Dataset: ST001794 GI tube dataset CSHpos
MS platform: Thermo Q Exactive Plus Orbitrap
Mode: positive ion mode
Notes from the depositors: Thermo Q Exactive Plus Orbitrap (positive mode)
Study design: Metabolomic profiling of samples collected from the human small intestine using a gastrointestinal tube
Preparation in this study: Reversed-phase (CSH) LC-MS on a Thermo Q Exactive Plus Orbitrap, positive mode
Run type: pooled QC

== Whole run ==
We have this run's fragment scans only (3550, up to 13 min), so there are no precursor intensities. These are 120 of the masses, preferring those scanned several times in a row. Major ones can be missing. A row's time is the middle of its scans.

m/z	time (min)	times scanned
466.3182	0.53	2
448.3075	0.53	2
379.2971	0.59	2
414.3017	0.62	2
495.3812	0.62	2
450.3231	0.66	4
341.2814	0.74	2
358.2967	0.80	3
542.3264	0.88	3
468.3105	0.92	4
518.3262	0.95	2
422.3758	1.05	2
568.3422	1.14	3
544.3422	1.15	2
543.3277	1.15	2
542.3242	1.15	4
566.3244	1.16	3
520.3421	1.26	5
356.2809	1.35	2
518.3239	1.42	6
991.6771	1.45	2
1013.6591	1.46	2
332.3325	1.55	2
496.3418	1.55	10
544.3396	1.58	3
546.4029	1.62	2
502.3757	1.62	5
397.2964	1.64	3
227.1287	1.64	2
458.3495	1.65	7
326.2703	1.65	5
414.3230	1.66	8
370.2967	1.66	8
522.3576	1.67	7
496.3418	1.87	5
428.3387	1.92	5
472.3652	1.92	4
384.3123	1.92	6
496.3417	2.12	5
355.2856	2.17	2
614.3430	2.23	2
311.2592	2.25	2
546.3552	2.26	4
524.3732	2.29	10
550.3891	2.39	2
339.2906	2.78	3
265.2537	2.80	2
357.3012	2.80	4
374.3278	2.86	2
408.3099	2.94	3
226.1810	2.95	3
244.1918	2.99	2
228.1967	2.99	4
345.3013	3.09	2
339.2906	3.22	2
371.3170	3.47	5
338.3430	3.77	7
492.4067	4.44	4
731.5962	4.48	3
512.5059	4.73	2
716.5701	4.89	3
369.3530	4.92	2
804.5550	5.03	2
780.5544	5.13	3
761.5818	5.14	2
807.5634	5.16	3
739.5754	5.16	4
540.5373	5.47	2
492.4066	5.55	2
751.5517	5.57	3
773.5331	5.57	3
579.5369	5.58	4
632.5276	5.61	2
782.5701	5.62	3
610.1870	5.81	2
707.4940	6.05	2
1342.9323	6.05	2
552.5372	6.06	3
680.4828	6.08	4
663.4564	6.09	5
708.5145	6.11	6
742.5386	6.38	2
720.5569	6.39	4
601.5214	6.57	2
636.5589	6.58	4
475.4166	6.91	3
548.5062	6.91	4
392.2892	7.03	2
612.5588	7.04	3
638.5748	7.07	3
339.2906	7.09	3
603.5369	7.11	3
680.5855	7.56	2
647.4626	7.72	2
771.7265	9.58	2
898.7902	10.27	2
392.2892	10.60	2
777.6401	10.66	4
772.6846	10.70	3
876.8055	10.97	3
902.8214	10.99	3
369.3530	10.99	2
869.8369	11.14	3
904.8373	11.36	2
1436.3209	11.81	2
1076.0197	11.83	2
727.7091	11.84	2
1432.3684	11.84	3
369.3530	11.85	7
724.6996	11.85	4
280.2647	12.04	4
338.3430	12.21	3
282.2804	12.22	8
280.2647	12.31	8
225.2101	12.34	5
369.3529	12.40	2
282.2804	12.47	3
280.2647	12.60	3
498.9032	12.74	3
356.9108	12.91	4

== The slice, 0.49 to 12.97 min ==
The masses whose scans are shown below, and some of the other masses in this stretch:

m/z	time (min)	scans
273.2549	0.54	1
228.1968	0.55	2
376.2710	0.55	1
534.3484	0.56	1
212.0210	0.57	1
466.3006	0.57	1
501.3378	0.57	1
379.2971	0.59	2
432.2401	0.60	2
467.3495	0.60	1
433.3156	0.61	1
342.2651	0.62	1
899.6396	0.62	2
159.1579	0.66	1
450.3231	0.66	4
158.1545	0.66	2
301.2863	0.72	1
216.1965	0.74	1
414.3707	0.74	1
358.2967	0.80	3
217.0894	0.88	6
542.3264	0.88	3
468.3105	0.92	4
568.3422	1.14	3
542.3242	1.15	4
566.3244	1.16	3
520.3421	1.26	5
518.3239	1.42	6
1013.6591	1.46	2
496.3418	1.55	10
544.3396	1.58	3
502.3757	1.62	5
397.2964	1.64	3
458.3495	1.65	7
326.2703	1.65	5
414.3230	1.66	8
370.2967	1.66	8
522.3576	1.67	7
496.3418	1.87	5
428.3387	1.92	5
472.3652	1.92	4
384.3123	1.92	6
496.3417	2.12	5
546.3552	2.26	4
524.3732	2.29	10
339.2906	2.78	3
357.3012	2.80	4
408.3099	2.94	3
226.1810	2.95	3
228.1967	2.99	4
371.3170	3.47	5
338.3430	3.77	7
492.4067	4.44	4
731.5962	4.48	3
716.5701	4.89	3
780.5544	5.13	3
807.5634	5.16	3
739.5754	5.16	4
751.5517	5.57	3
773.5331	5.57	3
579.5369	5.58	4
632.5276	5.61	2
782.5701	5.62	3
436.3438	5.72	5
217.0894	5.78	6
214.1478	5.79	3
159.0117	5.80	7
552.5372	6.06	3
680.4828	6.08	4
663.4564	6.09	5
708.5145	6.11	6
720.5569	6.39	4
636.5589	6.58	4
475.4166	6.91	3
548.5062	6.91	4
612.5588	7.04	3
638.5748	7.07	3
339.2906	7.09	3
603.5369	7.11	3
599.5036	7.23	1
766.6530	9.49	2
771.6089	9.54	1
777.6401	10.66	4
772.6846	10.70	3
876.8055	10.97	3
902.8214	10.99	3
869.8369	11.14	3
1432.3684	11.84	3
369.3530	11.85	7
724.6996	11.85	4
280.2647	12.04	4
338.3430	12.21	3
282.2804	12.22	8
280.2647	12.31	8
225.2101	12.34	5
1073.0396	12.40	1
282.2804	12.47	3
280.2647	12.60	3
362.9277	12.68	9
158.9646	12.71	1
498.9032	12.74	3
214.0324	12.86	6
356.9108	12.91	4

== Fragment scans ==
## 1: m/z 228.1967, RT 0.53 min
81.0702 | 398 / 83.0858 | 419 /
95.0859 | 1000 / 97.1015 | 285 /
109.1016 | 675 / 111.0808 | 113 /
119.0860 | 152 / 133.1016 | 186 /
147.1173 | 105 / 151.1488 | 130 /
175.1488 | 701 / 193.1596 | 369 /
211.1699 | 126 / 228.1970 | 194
The ion is C13H26NO2+. (p = 1.00). Class: Fatty Acyls.
Annotated peaks: 81.0702 C6H9+; 83.0858 C6H11+; 95.0859 C7H11+; 97.1015 C7H13+; 109.1016 C8H13+; 111.0808 C7H11O+; 119.0860 C9H11+; 133.1016 C10H13+; 147.1173 C11H15+; 151.1488 C11H19+ (loss of C2H7NO2); 175.1488 C13H19+ (loss of 2 H2O + NH3); 193.1596 C13H21O+ (loss of H2O + NH3); 211.1699 C13H23O2+ (loss of NH3); 228.1970 C13H26NO2+ (precursor)

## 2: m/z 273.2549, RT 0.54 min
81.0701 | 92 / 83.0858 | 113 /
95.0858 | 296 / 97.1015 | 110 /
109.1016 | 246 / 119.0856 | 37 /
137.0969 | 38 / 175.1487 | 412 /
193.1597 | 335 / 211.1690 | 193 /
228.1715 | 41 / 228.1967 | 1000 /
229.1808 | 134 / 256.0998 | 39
Losses from the precursor: C2H7N to 228.1967. By mass alone: 109.1016 C8H13+, 97.1015 C7H13+, 95.0858 C7H11+, 83.0858 C6H11+, 81.0701 C6H9+. Candidate ion formulas, none certain: C15H33N2O2+ 0.26. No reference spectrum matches.

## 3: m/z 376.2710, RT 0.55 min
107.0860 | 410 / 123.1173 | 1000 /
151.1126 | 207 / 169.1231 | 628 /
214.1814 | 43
The ion is C19H38NO6+. (p = 0.99).
Annotated peaks: 107.0860 C8H11+; 123.1173 C9H15+; 151.1126 C10H15O+; 169.1231 C10H17O2+; 214.1814 C12H24NO2+

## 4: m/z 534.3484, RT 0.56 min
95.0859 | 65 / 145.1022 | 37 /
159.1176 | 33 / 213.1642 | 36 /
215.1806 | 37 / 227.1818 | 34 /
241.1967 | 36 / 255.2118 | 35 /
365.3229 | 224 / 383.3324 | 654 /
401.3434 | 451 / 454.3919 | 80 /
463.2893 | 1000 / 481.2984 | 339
Ion C27H52NO7S+, likely [M+NH4]+ of C27H48O7S; structure open.

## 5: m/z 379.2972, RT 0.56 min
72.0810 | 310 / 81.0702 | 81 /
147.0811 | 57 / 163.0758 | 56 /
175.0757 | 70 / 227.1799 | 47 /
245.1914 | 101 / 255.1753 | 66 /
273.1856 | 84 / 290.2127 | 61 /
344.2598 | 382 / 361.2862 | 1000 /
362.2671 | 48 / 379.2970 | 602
Ion C22H39N2O3+, likely [M+H]+ of C22H38N2O3; structure open. (p = 0.89).
Annotated peaks: 72.0810 C4H10N+; 81.0702 C6H9+; 147.0811 C10H11O+; 163.0758 C10H11O2+; 175.0757 C11H11O2+; 245.1914 C17H25O+; 290.2127 C18H28NO2+ (loss of C4H11NO); 344.2598 C22H34NO2+ (loss of H2O + NH3); 361.2862 C22H37N2O2+ (loss of H2O); 379.2970 C22H39N2O3+ (precursor)

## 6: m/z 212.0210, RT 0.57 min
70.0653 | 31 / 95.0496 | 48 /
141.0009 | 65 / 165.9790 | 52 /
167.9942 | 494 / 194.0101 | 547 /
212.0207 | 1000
Likely 2-(1,3-benzothiazol-2-ylsulfanyl)ethanol, OCCSc1nc2ccccc2s1 (C9H9NOS2, [M+H]+). (p = 0.79). Class: Benzothiazoles.
Annotated peaks: 95.0496 C6H7O+; 165.9790 C7H4NS2+ (loss of C2H6O); 167.9942 C7H6NS2+ (loss of C2H4O); 194.0101 C9H8NS2+ (loss of H2O); 212.0207 C9H10NOS2+ (precursor)
Possible structures for C9H9NOS2 [M+H]+ (probability): 2-(1,3-benzothiazol-2-ylsulfanyl)ethanol, OCCSc1nc2ccccc2s1 79%; other 21%

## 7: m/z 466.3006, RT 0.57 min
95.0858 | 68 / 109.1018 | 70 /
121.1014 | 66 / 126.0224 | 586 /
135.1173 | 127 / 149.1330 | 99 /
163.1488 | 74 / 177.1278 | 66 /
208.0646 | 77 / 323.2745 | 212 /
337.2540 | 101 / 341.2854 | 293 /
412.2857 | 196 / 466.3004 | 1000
The ion is C26H44NO4S+. (p = 1.00). Class: Steroids and steroid derivatives.
Annotated peaks: 95.0858 C7H11+; 109.1018 C8H13+; 121.1014 C9H13+; 126.0224 C2H8NO3S+; 135.1173 C10H15+; 149.1330 C11H17+; 163.1488 C12H19+; 177.1278 C12H17O+; 208.0646 C7H14NO4S+; 323.2745 C24H35+; 337.2540 C24H33O+; 341.2854 C24H37O+; 412.2857 C26H38NO3+; 466.3004 C26H44NO4S+ (precursor)

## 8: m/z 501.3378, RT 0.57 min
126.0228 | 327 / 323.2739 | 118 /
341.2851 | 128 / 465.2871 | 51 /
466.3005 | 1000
Likely Taurolithocholic acid, CC(CCC(=O)NCCS(=O)(=O)O)C1CCC2C3CCC4CC(O)CCC4(C)C3CCC12C (C26H45NO5S, [M+NH4]+). (p = 0.75).
Annotated peaks: 126.0228 C2H8NO3S+; 323.2739 C24H35+; 341.2851 C24H37O+; 466.3005 C26H44NO4S+ (loss of H2O + NH3)
Possible structures for C26H45NO5S [M+NH4]+ (probability): Taurolithocholic acid, CC(CCC(=O)NCCS(=O)(=O)O)C1CCC2C3CCC4CC(O)CCC4(C)C3CCC12C 75%; other 25%

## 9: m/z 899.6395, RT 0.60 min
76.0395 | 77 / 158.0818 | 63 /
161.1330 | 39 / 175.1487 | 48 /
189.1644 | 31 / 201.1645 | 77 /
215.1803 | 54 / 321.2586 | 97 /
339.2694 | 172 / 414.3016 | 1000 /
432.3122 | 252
The ion is C52H87N2O10+. (p = 1.00). Class: Steroids and steroid derivatives.
Annotated peaks: 76.0395 C2H6NO2+; 158.0818 C7H12NO3+; 175.1487 C13H19+; 201.1645 C15H21+; 215.1803 C16H23+; 321.2586 C24H33+; 339.2694 C24H35O+; 414.3016 C26H40NO3+; 432.3122 C26H42NO4+

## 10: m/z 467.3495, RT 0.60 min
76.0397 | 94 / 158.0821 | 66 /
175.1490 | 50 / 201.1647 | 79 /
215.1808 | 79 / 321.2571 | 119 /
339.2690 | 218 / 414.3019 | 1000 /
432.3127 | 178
Glycoursodeoxycholic acid, CC(CCC(=O)NCC(=O)O)C1CCC2C3C(O)CC4CC(O)CCC4(C)C3CCC12C or a close isomer (C26H43NO5, [M+NH4]+). (p = 0.94). Class: Steroids and steroid derivatives.
Annotated peaks: 76.0397 C2H6NO2+; 158.0821 C7H12NO3+; 175.1490 C13H19+; 201.1647 C15H21+; 215.1808 C16H23+; 339.2690 C24H35O+; 414.3019 C26H40NO3+ (loss of 2 H2O + NH3); 432.3127 C26H42NO4+ (loss of H2O + NH3)
Possible structures for C26H43NO5 [M+NH4]+ (probability): Glycoursodeoxycholic acid, CC(CCC(=O)NCC(=O)O)C1CCC2C3C(O)CC4CC(O)CCC4(C)C3CCC12C 29%; glycodeoxycholic acid, CC(CCC(=O)NCC(=O)O)C1CCC2C3CCC4CC(O)CCC4(C)C3CC(O)C12C 12%; Glycohyodeoxycholic acid, CC(CCC(=O)NCC(=O)O)C1CCC2C3CC(O)C4CC(O)CCC4(C)C3CCC12C 6%; other 53%

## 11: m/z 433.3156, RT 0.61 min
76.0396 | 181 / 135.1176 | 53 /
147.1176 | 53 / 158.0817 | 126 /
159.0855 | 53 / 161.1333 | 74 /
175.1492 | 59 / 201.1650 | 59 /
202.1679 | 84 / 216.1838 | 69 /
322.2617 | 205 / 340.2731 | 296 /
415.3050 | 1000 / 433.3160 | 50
The ion is C26H42NO4+. The selected precursor is its M+1 isotope peak.

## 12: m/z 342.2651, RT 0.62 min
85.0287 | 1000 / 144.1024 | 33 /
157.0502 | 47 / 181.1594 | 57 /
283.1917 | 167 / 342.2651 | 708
Level 3: CAR 12:1 | C19H35NO4 | [M+H]+. Double-bond position and branching are not determined.
Annotated peaks: 85.0287 C4H5O2+; 157.0502 C7H9O4+; 181.1594 C12H21O+; 283.1917 C16H27O4+ (loss of C3H9N); 342.2651 C19H36NO4+ (precursor)

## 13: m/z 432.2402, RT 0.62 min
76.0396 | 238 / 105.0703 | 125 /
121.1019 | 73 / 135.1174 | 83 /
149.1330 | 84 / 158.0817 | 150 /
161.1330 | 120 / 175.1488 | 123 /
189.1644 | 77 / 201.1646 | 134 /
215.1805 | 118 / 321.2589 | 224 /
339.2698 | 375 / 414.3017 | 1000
The ion is C24H34NO6+. A better scan would help confirm this. Much of the strong signal is not assigned to this ion.

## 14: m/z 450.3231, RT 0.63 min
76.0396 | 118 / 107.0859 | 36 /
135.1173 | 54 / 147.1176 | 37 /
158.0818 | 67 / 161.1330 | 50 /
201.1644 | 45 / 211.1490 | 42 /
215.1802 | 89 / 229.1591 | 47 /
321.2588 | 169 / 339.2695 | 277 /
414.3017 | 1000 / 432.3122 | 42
Comes out with scan 10, and together they fit one molecule, C26H43NO5, as [M+NH4]+ there and [M+H]+ here. Glycoursodeoxycholic acid, CC(CCC(=O)NCC(=O)O)C1CCC2C3C(O)CC4CC(O)CCC4(C)C3CCC12C or a close isomer (C26H43NO5, [M+H]+). (p = 0.99). Class: Steroids and steroid derivatives.
Annotated peaks: 76.0396 C2H6NO2+; 135.1173 C10H15+; 158.0818 C7H12NO3+; 161.1330 C12H17+; 201.1644 C15H21+; 211.1490 C16H19+; 215.1802 C16H23+; 229.1591 C16H21O+; 321.2588 C24H33+; 339.2695 C24H35O+; 414.3017 C26H40NO3+ (loss of 2 H2O); 432.3122 C26H42NO4+ (loss of H2O)

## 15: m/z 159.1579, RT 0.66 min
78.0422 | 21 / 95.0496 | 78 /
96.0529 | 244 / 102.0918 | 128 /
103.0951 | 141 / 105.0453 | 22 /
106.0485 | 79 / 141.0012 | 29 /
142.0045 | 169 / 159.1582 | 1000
Tentative composition C9H20NO+. The selected precursor is its M+1 isotope peak.

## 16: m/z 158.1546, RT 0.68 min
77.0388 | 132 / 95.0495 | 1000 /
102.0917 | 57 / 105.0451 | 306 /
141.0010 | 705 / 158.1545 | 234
Tentative composition C9H20NO+. A better scan would help confirm this. Much of the strong signal is not assigned to this ion.

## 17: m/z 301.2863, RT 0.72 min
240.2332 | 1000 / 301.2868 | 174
Ion C17H37N2O2+, likely [M+H]+ of C17H36N2O2; structure open. (p = 0.75).
Annotated peaks: 240.2332 C15H30NO+ (loss of C2H7NO); 301.2868 C17H37N2O2+ (precursor)
Possible structures for C17H36N2O2 [M+H]+ (probability): lauramidopropyl dimethylamine oxide, CCCCCCCCCCCC(=O)NCCC[N+](C)(C)[O-] 42%; other 58%

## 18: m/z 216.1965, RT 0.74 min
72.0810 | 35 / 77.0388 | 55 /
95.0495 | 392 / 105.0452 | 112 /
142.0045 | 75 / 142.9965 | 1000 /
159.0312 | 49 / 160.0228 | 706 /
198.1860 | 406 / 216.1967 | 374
Tentative composition C12H26NO2+. Much of the strong signal is not assigned to this ion.

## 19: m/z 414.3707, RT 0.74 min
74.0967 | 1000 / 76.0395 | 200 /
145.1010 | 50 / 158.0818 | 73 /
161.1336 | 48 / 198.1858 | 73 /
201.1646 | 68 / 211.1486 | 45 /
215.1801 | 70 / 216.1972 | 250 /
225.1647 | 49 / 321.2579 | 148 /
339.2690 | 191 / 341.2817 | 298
Candidate ion formulas, none certain: C23H48N3O3+ 0.75. If right, neutral C23H47N3O3, [M+H]+. If C23H48N3O3+: fragment formulas: 341.2817 C19H37N2O3+, 225.1647 C17H21+, 216.1972 C12H26NO2+, 215.1801 C16H23+, 211.1486 C16H19+, 201.1646 C15H21+, 198.1858 C12H24NO+, 161.1336 C12H17+, 158.0818 C7H12NO3+, 145.1010 C11H13+, 76.0395 C2H6NO2+, 74.0967 C4H12N+. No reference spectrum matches.

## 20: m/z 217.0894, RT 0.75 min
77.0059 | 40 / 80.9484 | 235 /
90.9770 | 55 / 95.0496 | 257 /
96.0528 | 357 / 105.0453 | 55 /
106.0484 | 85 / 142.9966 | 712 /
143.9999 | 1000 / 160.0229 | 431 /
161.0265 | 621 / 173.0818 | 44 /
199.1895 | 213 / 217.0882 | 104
Losses from the precursor: C4H8 to 161.0265. By mass alone: 95.0496 C6H7O+. Formula: undetermined. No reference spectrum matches.

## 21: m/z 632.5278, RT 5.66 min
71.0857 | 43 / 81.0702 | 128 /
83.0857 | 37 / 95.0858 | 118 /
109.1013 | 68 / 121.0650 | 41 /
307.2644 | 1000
Tentative composition C39H70NO5+.
Annotated peaks: 71.0857 C5H11+; 81.0702 C6H9+; 95.0858 C7H11+; 109.1013 C8H13+; 121.0650 C8H9O+; 307.2644 C20H35O2+

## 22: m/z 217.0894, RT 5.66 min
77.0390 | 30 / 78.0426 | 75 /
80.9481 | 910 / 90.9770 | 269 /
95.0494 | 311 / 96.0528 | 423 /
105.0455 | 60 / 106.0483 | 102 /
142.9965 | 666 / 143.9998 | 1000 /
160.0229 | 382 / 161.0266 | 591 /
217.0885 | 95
Losses from the precursor: C4H8 to 161.0266. By mass alone: 95.0494 C6H7O+. Formula: undetermined. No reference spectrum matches.

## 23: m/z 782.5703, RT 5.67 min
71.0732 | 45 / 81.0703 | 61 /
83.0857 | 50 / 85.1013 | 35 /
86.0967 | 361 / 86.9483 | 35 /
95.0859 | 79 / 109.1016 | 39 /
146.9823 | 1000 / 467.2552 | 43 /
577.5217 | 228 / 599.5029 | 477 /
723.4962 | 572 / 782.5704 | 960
Tentative composition C42H82NNaO8P+. (p = 0.85). Class: Glycerophospholipids.
Annotated peaks: 81.0703 C6H9+; 83.0857 C6H11+; 86.0967 C5H12N+; 95.0859 C7H11+; 146.9823 C2H5NaO4P+; 467.2552 C23H41NaO6P+; 577.5217 C37H69O4+; 599.5029 C37H68NaO4+; 723.4962 C39H73NaO8P+ (loss of C3H9N); 782.5704 C42H82NNaO8P+ (precursor)

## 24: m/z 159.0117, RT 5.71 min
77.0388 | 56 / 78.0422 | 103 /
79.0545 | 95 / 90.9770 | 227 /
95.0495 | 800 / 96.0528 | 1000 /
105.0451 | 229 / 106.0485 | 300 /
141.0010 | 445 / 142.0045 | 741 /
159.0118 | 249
The ion is C6H7O3S+. Much of the strong signal is not assigned to this ion.

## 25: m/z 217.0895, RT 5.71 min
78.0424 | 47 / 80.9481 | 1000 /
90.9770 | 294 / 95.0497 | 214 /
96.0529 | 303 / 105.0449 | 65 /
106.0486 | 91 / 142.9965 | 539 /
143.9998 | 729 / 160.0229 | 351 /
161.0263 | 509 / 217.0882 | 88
Losses from the precursor: C4H8 to 161.0263. By mass alone: 95.0497 C6H7O+. Formula: undetermined. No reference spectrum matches.

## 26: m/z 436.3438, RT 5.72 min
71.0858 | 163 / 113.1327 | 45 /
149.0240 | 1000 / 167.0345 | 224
Ion C26H46NO4+, likely [M+NH4]+ of C26H42O4; structure open. (p = 0.93). Class: Benzene and substituted derivatives.
Annotated peaks: 71.0858 C5H11+; 113.1327 C8H17+; 149.0240 C8H5O3+; 167.0345 C8H7O4+
Possible structures for C26H42O4 [M+NH4]+ (probability): Dinonyl phthalate, CCCCCCCCCOC(=O)c1ccccc1C(=O)OCCCCCCCCC 11%; Octyl decyl phthalate, CCCCCCCCCCOC(=O)c1ccccc1C(=O)OCCCCCCCC 5%; 1-O-heptyl 2-O-undecyl benzene-1,2-dicarboxylate, CCCCCCCCCCCOC(=O)c1ccccc1C(=O)OCCCCCCC 4%; bis(2-ethylheptyl) benzene-1,2-dicarboxylate, CCCCCC(CC)COC(=O)c1ccccc1C(=O)OCC(CC)CCCCC 3%; other 77%

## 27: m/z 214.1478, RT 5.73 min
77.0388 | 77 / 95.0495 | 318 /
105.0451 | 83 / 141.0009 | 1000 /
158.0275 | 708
Formula: undetermined. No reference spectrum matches.

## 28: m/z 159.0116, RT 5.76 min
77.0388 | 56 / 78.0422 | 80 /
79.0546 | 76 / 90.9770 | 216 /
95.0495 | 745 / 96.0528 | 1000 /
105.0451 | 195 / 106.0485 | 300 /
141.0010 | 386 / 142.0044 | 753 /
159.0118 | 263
The ion is C6H7O3S+. Much of the strong signal is not assigned to this ion.

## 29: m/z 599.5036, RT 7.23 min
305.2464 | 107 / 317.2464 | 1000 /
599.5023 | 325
Tentative composition C37H68NaO4+. This ion alone may not settle the call. (p = 0.73).
Annotated peaks: 305.2464 C18H34NaO2+; 317.2464 C19H34NaO2+; 599.5023 C37H68NaO4+ (precursor)

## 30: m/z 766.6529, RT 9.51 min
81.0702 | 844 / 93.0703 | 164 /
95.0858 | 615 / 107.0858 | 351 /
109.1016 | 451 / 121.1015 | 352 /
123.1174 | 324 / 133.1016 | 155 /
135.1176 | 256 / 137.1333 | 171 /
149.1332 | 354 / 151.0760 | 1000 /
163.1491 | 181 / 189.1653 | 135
[M+NH4]+ of C53H80O2; best candidate, uncertain: Plastoquinone, CC(C)=CCCC(C)=CCCC(C)=CCCC(C)=CCCC(C)=CCCC(C)=CCCC(C)=CCCC(C)=CCCC(C)=CCC1=CC(=O)C(C)=C(C)C1=O. (p = 0.67). Class: Prenol lipids.
Annotated peaks: 81.0702 C6H9+; 93.0703 C7H9+; 95.0858 C7H11+; 107.0858 C8H11+; 109.1016 C8H13+; 121.1015 C9H13+; 123.1174 C9H15+; 133.1016 C10H13+; 135.1176 C10H15+; 137.1333 C10H17+; 149.1332 C11H17+; 151.0760 C9H11O2+; 163.1491 C12H19+; 189.1653 C14H21+
Possible structures for C53H80O2 [M+NH4]+ (probability): Plastoquinone, CC(C)=CCCC(C)=CCCC(C)=CCCC(C)=CCCC(C)=CCCC(C)=CCCC(C)=CCCC(C)=CCCC(C)=CCC1=CC(=O)C(C)=C(C)C1=O 67%; other 33%

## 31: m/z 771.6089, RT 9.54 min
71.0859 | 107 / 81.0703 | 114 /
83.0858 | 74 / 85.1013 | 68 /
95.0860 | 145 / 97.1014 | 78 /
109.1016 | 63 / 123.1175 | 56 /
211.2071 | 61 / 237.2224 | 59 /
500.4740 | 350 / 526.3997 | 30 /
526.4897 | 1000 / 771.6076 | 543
Elutes with scan 30, and the two masses fit one molecule, C53H80O2, as [M+NH4]+ there and [M+Na]+ here. So this ion is probably C53H80NaO2+.

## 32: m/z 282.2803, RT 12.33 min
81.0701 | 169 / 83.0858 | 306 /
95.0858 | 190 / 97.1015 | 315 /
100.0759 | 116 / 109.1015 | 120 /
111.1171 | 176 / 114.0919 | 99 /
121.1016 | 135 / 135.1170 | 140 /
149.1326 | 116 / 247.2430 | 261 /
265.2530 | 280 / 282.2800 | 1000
Tentatively the lipid FA 18:1 amide (C18H35NO, [M+H]+). (p = 0.52).
Annotated peaks: 81.0701 C6H9+; 83.0858 C6H11+; 95.0858 C7H11+; 97.1015 C7H13+; 100.0759 C5H10NO+; 109.1015 C8H13+; 111.1171 C8H15+; 114.0919 C6H12NO+; 121.1016 C9H13+; 135.1170 C10H15+; 149.1326 C11H17+; 247.2430 C18H31+ (loss of H2O + NH3); 265.2530 C18H33O+ (loss of NH3); 282.2800 C18H36NO+ (precursor)

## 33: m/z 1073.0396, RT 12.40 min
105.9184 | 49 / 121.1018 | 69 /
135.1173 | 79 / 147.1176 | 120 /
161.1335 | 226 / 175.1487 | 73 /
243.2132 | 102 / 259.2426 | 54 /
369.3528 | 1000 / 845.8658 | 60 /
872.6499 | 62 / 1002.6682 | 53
By mass alone: 161.1335 C12H17+, 147.1176 C11H15+, 135.1173 C10H15+, 121.1018 C9H13+. Formula: undetermined. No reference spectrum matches.

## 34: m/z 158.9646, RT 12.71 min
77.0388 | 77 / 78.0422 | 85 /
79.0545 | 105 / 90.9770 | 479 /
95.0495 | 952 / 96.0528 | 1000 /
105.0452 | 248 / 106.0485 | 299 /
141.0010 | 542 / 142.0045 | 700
Formula: undetermined. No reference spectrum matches.

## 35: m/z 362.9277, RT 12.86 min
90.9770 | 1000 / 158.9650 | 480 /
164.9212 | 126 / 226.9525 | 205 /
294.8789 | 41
Reads as salt cluster ion. (p = 0.94)

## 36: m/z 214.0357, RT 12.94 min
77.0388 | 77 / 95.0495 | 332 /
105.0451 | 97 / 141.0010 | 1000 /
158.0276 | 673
Formula: undetermined. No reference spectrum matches.

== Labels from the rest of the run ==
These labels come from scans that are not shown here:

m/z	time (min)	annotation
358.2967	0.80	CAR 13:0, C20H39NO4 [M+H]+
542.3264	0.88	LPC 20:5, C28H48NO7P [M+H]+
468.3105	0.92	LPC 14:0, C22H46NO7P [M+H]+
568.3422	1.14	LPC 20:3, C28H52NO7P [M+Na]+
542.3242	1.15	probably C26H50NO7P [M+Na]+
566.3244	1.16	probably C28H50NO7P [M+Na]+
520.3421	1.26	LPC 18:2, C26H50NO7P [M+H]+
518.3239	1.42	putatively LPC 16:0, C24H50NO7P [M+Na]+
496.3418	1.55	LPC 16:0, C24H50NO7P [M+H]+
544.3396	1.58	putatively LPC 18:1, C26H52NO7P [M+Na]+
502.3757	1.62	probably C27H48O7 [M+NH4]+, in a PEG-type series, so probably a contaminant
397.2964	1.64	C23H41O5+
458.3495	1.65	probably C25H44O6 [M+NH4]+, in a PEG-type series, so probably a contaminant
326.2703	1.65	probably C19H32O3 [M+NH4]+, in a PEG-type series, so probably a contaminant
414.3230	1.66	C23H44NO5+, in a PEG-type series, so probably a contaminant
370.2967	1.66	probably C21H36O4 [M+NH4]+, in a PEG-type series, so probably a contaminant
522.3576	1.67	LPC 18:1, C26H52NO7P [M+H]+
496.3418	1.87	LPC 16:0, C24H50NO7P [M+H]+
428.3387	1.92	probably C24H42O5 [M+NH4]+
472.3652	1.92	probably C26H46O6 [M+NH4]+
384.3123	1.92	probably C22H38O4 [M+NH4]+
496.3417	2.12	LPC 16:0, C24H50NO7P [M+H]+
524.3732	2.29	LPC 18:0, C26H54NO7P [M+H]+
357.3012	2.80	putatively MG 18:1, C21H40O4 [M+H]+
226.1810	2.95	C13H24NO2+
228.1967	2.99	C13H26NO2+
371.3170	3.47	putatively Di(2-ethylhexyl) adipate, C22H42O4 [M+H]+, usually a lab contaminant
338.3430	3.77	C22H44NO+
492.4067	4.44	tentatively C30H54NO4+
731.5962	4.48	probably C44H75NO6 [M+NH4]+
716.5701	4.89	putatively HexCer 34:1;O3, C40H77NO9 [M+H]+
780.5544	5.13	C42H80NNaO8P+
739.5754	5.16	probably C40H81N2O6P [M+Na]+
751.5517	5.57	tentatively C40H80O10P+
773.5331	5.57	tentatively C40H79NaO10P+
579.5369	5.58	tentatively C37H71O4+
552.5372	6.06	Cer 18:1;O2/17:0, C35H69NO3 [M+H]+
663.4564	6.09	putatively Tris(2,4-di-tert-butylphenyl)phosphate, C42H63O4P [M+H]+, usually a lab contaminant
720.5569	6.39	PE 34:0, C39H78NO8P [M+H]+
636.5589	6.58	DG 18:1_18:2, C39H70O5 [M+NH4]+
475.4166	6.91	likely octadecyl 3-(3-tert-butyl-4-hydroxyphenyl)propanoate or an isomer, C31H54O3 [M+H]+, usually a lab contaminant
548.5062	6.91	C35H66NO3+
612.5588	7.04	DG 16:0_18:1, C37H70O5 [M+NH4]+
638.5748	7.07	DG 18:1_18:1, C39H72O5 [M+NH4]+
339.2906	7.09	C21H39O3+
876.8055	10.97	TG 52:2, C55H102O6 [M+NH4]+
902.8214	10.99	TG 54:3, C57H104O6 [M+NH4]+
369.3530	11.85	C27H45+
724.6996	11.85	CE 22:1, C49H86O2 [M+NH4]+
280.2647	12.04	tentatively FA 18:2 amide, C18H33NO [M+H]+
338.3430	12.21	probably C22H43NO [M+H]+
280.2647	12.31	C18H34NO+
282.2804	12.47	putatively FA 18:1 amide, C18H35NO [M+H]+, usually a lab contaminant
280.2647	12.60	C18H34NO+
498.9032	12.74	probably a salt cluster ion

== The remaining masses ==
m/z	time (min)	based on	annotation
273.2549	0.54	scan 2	unassigned
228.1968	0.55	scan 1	C13H26NO2+
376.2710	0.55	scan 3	C19H38NO6+
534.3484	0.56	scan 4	probably C27H48O7S [M+NH4]+
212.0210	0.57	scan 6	likely 2-(1,3-benzothiazol-2-ylsulfanyl)ethanol, C9H9NOS2 [M+H]+, usually a lab contaminant
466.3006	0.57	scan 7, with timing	probably [M+H-H2O]+ of the molecule that gives 501.3378 (likely Taurolithocholic acid)
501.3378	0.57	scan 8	likely Taurolithocholic acid, C26H45NO5S [M+NH4]+
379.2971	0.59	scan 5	probably C22H38N2O3 [M+H]+
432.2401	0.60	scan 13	probably C24H34NO6+ (the spectrum may be mixed)
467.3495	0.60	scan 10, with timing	probably [M+NH4]+ of the molecule that gives 450.3231 (Glycoursodeoxycholic acid or an isomer)
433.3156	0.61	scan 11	perhaps an isotope peak of C26H42NO4+
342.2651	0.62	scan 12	CAR 12:1, C19H35NO4 [M+H]+
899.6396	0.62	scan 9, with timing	probably [2M+H]+ of the molecule that gives 450.3231 (Glycoursodeoxycholic acid or an isomer)
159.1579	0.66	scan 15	perhaps an isotope peak of C9H20NO+
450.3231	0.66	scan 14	Glycoursodeoxycholic acid or an isomer, C26H43NO5 [M+H]+
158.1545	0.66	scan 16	tentatively C9H20NO+ (the spectrum may be mixed)
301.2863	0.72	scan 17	probably C17H36N2O2 [M+H]+
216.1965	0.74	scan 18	tentatively C12H26NO2+ (the spectrum may be mixed)
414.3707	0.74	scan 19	unassigned
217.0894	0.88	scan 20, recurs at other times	unassigned (perhaps background, or a peak's tail)
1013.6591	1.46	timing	probably [2M+Na]+ of the molecule that gives 518.3239 (putatively LPC 16:0)
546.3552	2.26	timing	probably [M+Na]+ of the molecule that gives 524.3732 (LPC 18:0)
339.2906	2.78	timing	probably [M+H-H2O]+ of the molecule that gives 357.3012 (putatively MG 18:1)
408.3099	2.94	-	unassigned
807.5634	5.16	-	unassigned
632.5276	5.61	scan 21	tentatively C39H70NO5+
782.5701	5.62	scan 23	tentatively C42H82NNaO8P+
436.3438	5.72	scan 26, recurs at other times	probably C26H42O4 [M+NH4]+ (perhaps background, or a peak's tail)
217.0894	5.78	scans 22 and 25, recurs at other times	unassigned (perhaps background, or a peak's tail)
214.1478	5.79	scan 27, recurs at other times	unassigned (perhaps background, or a peak's tail)
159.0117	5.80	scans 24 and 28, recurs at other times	probably C6H7O3S+ (the spectrum may be mixed) (perhaps background, or a peak's tail)
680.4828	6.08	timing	probably [M+NH4]+ of the molecule that gives 663.4564 (putatively Tris(2,4-di-tert-butylphenyl)phosphate), usually a lab contaminant
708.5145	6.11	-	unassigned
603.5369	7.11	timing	probably [M+H-H2O]+ of the molecule that gives 638.5748 (DG 18:1_18:1)
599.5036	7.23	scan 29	tentatively C37H68NaO4+
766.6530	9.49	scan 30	tentatively Plastoquinone, C53H80O2 [M+NH4]+
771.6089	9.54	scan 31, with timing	probably [M+Na]+ of the molecule that gives 766.6530 (tentatively Plastoquinone)
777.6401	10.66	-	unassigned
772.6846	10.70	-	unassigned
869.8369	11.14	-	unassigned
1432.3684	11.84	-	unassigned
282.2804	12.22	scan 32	tentatively FA 18:1 amide, C18H35NO [M+H]+, usually a lab contaminant
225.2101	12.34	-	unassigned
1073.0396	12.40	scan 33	unassigned
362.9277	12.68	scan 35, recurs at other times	probably a salt cluster ion (perhaps background, or a peak's tail)
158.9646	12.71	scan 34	unassigned
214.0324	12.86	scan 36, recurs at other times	unassigned (perhaps background, or a peak's tail)
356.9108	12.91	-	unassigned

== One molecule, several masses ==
- At 0.57 min, 2 masses probably come from one molecule, likely Taurolithocholic acid (C26H45NO5S): 501.3378 [M+NH4]+ and 466.3006 [M+H-H2O]+.
- At 0.66 min, 3 masses probably come from one molecule, Glycoursodeoxycholic acid or an isomer (C26H43NO5): 450.3231 [M+H]+, 467.3495 [M+NH4]+ and 899.6396 [2M+H]+.
- At 1.42 min, 2 masses probably come from one molecule, putatively LPC 16:0 (C24H50NO7P): 518.3239 [M+Na]+ and 1013.6591 [2M+Na]+.
- At 2.29 min, 2 masses probably come from one molecule, LPC 18:0 (C26H54NO7P): 524.3732 [M+H]+ and 546.3552 [M+Na]+.
- At 2.80 min, 2 masses probably come from one molecule, putatively MG 18:1 (C21H40O4): 357.3012 [M+H]+ and 339.2906 [M+H-H2O]+.
- At 6.09 min, 2 masses probably come from one molecule, putatively Tris(2,4-di-tert-butylphenyl)phosphate (C42H63O4P), usually a lab contaminant: 663.4564 [M+H]+ and 680.4828 [M+NH4]+.
- At 7.07 min, 2 masses probably come from one molecule, DG 18:1_18:1 (C39H72O5): 638.5748 [M+NH4]+ and 603.5369 [M+H-H2O]+.
- At 9.49 min, 2 masses probably come from one molecule, tentatively Plastoquinone (C53H80O2): 766.6530 [M+NH4]+ and 771.6089 [M+Na]+.